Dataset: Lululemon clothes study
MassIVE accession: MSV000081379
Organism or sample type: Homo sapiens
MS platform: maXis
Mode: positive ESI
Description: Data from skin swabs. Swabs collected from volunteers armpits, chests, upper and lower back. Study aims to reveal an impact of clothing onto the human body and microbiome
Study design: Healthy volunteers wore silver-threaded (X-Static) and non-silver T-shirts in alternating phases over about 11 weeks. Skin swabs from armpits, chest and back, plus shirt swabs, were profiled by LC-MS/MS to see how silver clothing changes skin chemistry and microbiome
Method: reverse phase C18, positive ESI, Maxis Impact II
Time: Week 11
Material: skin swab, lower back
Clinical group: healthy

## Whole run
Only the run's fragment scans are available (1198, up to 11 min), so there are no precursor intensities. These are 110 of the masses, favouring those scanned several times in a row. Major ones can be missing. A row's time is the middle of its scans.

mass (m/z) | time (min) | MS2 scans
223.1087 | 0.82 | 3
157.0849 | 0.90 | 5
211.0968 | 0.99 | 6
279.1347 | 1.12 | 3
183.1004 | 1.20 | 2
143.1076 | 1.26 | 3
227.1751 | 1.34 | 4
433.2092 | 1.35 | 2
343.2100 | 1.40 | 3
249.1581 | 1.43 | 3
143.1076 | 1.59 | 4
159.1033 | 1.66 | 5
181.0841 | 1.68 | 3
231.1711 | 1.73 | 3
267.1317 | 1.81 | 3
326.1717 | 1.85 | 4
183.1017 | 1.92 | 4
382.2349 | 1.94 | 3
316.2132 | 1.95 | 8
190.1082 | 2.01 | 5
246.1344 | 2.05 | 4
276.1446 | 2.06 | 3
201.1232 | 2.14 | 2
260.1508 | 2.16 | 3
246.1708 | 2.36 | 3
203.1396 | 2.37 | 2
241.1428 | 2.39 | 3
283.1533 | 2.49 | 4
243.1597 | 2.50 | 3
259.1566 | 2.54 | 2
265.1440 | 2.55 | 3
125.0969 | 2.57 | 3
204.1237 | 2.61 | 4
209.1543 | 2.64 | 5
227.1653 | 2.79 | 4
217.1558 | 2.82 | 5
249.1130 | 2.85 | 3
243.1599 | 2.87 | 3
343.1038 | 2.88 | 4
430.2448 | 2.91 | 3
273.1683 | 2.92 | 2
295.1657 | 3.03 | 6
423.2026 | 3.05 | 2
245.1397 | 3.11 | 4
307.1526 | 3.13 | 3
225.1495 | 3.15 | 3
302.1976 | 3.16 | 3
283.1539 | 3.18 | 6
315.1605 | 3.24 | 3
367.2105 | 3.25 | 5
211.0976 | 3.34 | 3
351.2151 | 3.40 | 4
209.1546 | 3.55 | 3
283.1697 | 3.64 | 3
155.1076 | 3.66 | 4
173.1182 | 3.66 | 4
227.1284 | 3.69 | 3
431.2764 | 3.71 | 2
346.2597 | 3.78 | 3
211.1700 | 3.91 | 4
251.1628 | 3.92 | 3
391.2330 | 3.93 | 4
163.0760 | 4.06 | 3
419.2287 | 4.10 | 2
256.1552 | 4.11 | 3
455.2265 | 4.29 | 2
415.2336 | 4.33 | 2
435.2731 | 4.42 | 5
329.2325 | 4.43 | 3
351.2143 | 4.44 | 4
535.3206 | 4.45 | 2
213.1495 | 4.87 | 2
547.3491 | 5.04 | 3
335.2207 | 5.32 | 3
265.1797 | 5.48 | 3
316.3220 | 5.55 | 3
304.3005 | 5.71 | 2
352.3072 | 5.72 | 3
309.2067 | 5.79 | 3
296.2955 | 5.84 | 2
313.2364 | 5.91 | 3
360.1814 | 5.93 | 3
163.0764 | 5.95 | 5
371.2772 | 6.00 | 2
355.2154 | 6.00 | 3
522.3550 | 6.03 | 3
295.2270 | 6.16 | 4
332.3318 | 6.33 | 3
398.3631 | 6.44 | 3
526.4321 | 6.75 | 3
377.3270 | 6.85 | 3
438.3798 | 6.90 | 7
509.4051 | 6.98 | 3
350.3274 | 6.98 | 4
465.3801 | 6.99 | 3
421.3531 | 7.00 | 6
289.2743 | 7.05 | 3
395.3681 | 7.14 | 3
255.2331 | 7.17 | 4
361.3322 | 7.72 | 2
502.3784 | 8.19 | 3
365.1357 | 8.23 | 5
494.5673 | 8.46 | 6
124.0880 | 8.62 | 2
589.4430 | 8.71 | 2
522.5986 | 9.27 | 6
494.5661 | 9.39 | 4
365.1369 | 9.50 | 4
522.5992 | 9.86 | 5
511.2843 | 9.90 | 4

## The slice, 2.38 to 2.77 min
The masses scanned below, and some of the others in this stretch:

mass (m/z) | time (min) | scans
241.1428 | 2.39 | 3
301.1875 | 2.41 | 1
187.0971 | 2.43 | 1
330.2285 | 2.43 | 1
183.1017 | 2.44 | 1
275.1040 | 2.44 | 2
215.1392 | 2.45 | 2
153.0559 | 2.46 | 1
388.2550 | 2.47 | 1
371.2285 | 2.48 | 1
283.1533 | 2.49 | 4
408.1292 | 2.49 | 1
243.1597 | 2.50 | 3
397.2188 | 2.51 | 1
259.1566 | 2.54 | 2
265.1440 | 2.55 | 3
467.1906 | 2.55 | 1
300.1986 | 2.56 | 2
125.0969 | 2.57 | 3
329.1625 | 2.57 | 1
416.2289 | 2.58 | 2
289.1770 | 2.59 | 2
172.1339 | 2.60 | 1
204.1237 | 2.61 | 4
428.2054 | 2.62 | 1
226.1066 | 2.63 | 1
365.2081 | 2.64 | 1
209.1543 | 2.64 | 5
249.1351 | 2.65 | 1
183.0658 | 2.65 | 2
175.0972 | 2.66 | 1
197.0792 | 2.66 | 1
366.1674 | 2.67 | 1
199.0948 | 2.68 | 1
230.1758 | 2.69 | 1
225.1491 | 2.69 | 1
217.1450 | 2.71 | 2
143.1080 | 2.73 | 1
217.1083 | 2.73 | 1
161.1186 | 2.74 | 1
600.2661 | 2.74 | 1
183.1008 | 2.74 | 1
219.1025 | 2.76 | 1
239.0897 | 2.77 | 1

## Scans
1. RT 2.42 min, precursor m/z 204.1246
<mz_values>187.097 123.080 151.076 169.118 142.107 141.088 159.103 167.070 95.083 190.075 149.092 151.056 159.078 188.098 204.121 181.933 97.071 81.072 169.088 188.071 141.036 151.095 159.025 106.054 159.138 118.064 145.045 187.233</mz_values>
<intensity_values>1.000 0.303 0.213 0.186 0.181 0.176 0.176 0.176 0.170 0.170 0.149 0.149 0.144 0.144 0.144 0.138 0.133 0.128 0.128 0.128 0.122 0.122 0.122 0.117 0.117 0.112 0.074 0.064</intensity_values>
Fragment formulas: 187.097 C9H15O4+, 159.103 C8H15O3+, 151.076 C9H11O2+, 123.080 C8H11O+. Best ion formula, uncertain: C9H18NO4+.

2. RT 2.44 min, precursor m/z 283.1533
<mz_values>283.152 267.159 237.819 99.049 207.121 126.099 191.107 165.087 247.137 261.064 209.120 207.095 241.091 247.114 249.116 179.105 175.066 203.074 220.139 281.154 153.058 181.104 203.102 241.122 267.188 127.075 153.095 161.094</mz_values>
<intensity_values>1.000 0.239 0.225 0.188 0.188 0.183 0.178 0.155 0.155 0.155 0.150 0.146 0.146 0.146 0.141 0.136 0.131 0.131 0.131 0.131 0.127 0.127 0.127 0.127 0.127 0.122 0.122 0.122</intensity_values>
Best ion formula, uncertain: C15H23O5+. Some main peaks are unassigned, so the spectrum may be mixed.

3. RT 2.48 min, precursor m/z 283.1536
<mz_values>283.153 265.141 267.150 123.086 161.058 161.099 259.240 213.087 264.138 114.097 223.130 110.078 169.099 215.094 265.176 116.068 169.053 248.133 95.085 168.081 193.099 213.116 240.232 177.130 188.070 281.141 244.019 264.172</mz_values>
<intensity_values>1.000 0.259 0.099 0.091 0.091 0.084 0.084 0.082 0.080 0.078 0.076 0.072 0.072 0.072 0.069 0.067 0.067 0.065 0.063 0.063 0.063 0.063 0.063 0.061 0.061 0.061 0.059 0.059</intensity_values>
Best ion formula, uncertain: C15H23O5+. A better scan would help confirm this.

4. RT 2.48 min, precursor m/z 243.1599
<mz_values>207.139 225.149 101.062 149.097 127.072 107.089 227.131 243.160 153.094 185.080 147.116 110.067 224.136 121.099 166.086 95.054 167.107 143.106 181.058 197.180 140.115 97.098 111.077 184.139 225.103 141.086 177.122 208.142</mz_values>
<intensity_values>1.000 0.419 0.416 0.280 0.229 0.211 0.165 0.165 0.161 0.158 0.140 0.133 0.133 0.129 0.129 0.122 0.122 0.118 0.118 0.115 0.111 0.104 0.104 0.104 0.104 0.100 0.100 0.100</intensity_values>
Best ion formula, uncertain: C13H23O4+.

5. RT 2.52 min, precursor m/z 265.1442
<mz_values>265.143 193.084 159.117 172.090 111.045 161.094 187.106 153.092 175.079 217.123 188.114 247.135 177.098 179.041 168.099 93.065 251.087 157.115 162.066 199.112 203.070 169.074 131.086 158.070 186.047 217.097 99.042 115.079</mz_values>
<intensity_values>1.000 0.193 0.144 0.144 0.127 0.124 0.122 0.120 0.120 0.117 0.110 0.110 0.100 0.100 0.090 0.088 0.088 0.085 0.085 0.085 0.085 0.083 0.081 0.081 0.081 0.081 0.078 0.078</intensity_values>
Assigned ions: 193.084 C11H13O3+, 159.117 C12H15+, 111.045 C6H7O2+. Best ion formula, uncertain: C15H21O4+.

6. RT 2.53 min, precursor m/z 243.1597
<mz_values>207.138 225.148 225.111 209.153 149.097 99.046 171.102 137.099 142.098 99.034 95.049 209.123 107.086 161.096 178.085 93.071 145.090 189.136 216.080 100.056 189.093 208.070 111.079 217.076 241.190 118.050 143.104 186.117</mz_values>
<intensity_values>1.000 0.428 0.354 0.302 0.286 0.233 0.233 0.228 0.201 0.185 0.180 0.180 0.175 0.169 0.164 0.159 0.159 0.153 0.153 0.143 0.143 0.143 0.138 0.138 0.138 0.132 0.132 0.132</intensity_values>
Best ion formula, uncertain: C13H23O4+. Some main peaks are unassigned, so the spectrum may be mixed.

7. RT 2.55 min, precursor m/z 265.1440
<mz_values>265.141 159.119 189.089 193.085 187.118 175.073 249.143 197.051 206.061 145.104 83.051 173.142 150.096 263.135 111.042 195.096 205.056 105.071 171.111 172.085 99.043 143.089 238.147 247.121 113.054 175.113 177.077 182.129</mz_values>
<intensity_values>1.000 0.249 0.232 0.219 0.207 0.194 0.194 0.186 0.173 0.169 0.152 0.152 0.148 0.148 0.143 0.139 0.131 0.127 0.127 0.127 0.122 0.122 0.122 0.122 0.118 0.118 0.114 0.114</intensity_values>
Best ion formula, uncertain: C13H22NaO4+. Another ion of the same compound would help confirm this. Some main peaks are unassigned, so the spectrum may be mixed.

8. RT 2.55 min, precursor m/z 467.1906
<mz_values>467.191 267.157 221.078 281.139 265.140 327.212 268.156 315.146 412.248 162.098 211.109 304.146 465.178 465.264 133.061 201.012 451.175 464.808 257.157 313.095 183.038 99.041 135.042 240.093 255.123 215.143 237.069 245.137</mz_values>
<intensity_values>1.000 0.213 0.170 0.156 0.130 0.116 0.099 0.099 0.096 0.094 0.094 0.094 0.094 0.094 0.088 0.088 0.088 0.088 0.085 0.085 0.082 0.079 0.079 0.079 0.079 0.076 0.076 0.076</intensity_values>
[M+Na]+ of C21H32O10; a weak lead is dihydrophaseic acid 4-O-glucoside, CC(C=CC1(O)C2(C)COC1(C)CC(OC1OC(CO)C(O)C(O)C1O)C2)=CC(=O)O or something close to it. Another ion of the same compound would help confirm this.

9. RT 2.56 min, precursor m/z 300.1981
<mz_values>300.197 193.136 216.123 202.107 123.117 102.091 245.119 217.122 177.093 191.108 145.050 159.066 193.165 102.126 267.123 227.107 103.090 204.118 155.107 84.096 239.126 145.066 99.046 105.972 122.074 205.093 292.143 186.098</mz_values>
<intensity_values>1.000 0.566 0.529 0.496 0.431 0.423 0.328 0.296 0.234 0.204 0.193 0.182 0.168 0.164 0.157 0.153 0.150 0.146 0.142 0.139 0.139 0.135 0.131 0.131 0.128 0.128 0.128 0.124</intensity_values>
Fragments with one fitting formula: 102.126 C6H16N+, 99.046 C5H7O2+.

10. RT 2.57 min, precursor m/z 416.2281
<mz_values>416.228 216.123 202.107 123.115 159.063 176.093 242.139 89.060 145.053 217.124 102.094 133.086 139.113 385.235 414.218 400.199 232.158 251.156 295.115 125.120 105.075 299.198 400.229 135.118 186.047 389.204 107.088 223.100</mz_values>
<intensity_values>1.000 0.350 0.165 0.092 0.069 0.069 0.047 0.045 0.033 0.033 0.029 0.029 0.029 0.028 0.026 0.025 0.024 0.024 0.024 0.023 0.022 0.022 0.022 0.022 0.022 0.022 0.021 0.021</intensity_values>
C20H34NO8+; most likely C20H33NO8 as [M+H]+. No structure assigned. A better scan would help confirm this.
Chance of each structure for C20H33NO8 [M+H]+: 16% COC(=O)CCC(=O)OCCN1C(C)(C)CC(OC(=O)CCC(=O)O)CC1(C)C (in silico); 84% other

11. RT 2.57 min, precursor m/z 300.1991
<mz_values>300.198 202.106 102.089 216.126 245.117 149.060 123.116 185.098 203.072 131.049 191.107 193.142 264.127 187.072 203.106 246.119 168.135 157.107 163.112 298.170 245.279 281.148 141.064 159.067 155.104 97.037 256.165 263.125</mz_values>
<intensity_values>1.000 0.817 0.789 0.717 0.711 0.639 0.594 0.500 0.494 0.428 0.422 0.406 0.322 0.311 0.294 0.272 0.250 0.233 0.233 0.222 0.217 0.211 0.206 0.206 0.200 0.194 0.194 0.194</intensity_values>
No confident match or formula.

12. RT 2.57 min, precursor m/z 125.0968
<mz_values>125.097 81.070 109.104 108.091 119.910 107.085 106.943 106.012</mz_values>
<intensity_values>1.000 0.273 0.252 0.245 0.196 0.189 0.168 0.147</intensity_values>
Peaks explained: 107.085 C8H11+, 81.070 C6H9+. Best ion formula, uncertain: C8H13O+.

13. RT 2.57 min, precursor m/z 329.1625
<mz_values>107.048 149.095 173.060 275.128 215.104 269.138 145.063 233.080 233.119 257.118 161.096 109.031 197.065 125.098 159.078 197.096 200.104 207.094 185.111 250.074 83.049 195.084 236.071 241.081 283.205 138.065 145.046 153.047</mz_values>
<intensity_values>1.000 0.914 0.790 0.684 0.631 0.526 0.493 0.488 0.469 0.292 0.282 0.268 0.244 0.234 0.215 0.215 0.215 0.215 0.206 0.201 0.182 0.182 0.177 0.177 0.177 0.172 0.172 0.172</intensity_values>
Best ion formula, uncertain: C16H25O7+. A better scan would help confirm this.
Chance of each structure for C16H24O7 [M+H]+: 19% Rhododendrin, CC(CCc1ccc(O)cc1)OC1OC(CO)C(O)C(O)C1O; 18% CC(O)CCc1ccc(OC2OC(CO)C(O)C(O)C2O)cc1; 63% other

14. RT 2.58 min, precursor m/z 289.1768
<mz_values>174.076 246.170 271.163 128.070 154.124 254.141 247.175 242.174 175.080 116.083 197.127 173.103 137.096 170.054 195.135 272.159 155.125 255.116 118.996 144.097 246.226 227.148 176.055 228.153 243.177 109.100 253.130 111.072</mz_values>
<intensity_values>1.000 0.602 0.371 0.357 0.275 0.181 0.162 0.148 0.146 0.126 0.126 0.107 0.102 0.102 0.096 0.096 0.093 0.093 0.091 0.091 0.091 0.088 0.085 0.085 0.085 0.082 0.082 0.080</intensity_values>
C13H25N2O5+; most likely C13H24N2O5 as [M+H]+. No structure assigned. A better scan would help confirm this.
Chance of each structure for C13H24N2O5 [M+H]+: 13% 5-amino-2-(3-hydroxyoctanoylamino)-5-oxopentanoic acid, CCCCCC(O)CC(=O)NC(CCC(N)=O)C(=O)O (in silico); 5% CCCCC(C)(O)CC(=O)NC(CCC(N)=O)C(=O)O; 82% other

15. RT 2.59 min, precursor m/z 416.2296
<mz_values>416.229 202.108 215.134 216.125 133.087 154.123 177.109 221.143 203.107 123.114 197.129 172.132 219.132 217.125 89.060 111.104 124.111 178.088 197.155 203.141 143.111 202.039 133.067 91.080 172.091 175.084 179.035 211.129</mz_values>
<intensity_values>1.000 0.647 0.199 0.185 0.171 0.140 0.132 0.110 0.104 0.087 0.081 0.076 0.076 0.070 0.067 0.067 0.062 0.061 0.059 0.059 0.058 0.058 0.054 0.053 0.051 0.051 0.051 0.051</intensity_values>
C20H34NO8+; most likely C20H33NO8 as [M+H]+. No structure assigned. A better scan would help confirm this.
Chance of each structure for C20H33NO8 [M+H]+: 14% COC(=O)CCC(=O)OCCN1C(C)(C)CC(OC(=O)CCC(=O)O)CC1(C)C (in silico); 86% other

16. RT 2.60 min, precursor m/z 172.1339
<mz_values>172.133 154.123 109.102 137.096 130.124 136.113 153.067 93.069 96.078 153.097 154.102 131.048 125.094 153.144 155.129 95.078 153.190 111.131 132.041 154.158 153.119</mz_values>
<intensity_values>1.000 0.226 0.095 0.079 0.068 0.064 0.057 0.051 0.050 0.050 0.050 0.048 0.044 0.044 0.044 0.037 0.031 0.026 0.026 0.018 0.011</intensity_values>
Fragment formulas: 154.123 C9H16NO+, 137.096 C9H13O+, 109.102 C8H13+. C9H18NO2+; most likely C9H17NO2 as [M+H]+. No structure assigned.
Chance of each structure for C9H17NO2 [M+H]+: 44% gabapentin, NCC1(CC(=O)O)CCCCC1; 4% 8-amino-2-methyloct-2-enoic acid, CC(=CCCCCCN)C(=O)O; 52% other

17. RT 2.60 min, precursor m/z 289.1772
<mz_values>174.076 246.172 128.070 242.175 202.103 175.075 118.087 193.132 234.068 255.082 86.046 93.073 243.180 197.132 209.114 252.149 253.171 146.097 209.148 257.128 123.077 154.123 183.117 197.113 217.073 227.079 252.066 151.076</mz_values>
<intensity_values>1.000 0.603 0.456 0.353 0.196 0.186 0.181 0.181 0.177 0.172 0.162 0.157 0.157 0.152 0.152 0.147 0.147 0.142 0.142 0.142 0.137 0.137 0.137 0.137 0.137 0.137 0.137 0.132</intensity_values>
Best ion formula, uncertain: C13H25N2O5+. A better scan would help confirm this.
Chance of each structure for C13H24N2O5 [M+H]+: 7% 5-amino-2-(3-hydroxyoctanoylamino)-5-oxopentanoic acid, CCCCCC(O)CC(=O)NC(CCC(N)=O)C(=O)O (in silico); 5% CCCCC(C)(O)CC(=O)NC(CCC(N)=O)C(=O)O; 88% other

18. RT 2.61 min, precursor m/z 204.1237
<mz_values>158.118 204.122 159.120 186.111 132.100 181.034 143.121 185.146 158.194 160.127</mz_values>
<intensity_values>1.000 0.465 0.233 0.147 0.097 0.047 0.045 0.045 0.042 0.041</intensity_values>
The ion is C9H18NO4+. Class: Carboxylic acids and derivatives. A better scan would help confirm this.

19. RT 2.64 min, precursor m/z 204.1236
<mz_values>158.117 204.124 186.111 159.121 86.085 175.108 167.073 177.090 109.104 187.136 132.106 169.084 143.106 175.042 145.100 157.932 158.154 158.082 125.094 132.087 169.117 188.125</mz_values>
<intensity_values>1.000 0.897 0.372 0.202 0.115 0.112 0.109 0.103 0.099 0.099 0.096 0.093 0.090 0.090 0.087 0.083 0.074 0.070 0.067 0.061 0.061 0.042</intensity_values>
Peaks explained: 186.111 C9H16NO3+, 169.084 C9H13O3+, 158.117 C8H16NO2+, 158.082 C7H12NO3+, 143.106 C8H15O2+. Best ion formula, uncertain: C9H18NO4+.

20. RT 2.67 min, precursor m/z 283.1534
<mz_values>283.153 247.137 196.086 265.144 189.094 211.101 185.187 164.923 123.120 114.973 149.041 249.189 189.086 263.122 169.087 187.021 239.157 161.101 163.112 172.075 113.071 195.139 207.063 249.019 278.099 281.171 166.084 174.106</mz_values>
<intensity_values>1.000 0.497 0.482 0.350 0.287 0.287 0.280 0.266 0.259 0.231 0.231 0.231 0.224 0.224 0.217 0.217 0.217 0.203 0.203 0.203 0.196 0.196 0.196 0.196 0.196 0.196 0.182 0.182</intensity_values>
Best ion formula, uncertain: C15H23O5+. Some main peaks are unassigned, so the spectrum may be mixed.

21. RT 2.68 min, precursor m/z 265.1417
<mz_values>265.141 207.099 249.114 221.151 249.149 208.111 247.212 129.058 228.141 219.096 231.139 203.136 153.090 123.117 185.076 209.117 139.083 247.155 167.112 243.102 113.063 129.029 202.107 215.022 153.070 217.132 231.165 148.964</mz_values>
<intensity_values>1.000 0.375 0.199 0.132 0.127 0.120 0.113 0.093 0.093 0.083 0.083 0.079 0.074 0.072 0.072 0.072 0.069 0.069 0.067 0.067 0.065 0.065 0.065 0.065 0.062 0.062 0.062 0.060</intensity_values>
Best ion formula, uncertain: C15H21O4+. A better scan would help confirm this.

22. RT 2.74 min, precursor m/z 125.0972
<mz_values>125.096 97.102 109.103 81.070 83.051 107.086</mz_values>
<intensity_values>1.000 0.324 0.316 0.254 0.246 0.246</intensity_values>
C8H13O+; most likely C8H12O as [M+H]+. No structure assigned.
Chance of each structure for C8H12O [M+H]+: 9% 2-methylidenecyclohexane-1-carbaldehyde, C=C1CCCCC1C=O; 8% 2,4-Octadienal, CCCC=CC=CC=O; 6% 5-methylcyclohex-2-ene-1-carbaldehyde, CC1CC=CC(C=O)C1; 77% other

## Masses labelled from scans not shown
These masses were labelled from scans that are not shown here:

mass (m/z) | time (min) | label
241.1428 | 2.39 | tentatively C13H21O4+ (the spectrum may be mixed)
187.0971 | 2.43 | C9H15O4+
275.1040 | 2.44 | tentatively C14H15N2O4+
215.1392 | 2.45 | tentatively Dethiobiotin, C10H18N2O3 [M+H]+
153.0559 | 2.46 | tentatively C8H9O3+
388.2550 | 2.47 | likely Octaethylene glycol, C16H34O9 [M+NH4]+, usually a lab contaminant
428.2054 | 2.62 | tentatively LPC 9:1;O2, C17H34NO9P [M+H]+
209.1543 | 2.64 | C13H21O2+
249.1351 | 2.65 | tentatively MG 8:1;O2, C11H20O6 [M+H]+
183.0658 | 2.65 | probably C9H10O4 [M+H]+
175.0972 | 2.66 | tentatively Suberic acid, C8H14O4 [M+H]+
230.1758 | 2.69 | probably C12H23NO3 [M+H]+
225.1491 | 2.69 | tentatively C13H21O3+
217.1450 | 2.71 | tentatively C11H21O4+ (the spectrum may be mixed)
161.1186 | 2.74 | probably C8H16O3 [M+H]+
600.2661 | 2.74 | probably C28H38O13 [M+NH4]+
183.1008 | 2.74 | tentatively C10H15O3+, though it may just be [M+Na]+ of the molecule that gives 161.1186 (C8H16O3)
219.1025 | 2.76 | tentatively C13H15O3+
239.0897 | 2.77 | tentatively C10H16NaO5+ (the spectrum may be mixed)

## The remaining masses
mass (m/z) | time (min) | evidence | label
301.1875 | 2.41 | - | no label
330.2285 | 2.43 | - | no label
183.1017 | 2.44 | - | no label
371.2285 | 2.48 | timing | probably [M+H]+ of the molecule that gives 388.2550 (likely Octaethylene glycol), usually a lab contaminant
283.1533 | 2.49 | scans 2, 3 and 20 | tentatively C15H23O5+ (the spectrum may be mixed)
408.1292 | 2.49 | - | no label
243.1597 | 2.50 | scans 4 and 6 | tentatively C13H23O4+
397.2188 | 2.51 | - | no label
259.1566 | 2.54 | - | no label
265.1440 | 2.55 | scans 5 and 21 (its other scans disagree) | tentatively C15H21O4+
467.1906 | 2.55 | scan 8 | tentatively dihydrophaseic acid 4-O-glucoside or an isomer, C21H32O10 [M+Na]+
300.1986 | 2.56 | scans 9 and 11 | no label
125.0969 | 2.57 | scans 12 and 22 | probably C8H12O [M+H]+
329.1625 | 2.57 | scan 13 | tentatively C16H25O7+
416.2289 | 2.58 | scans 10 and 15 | probably C20H33NO8 [M+H]+
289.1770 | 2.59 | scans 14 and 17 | probably C13H24N2O5 [M+H]+
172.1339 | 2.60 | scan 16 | probably C9H17NO2 [M+H]+
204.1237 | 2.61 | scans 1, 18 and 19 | tentatively C9H18NO4+
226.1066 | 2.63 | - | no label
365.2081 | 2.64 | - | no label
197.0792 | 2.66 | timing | probably [M+Na]+ of the molecule that gives 175.0972 (tentatively Suberic acid)
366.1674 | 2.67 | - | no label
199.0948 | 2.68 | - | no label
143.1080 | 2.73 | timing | probably [M+H-H2O]+ of the molecule that gives 161.1186 (C8H16O3)
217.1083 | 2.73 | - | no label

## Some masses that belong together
- At 2.47 min, 2 masses probably come from one molecule, likely Octaethylene glycol (C16H34O9), usually a lab contaminant: 388.2550 [M+NH4]+ and 371.2285 [M+H]+.
- At 2.66 min, 2 masses probably come from one molecule, tentatively Suberic acid (C8H14O4): 175.0972 [M+H]+ and 197.0792 [M+Na]+.
- At 2.74 min, 2 masses probably come from one molecule, C8H16O3: 161.1186 [M+H]+ and 143.1080 [M+H-H2O]+.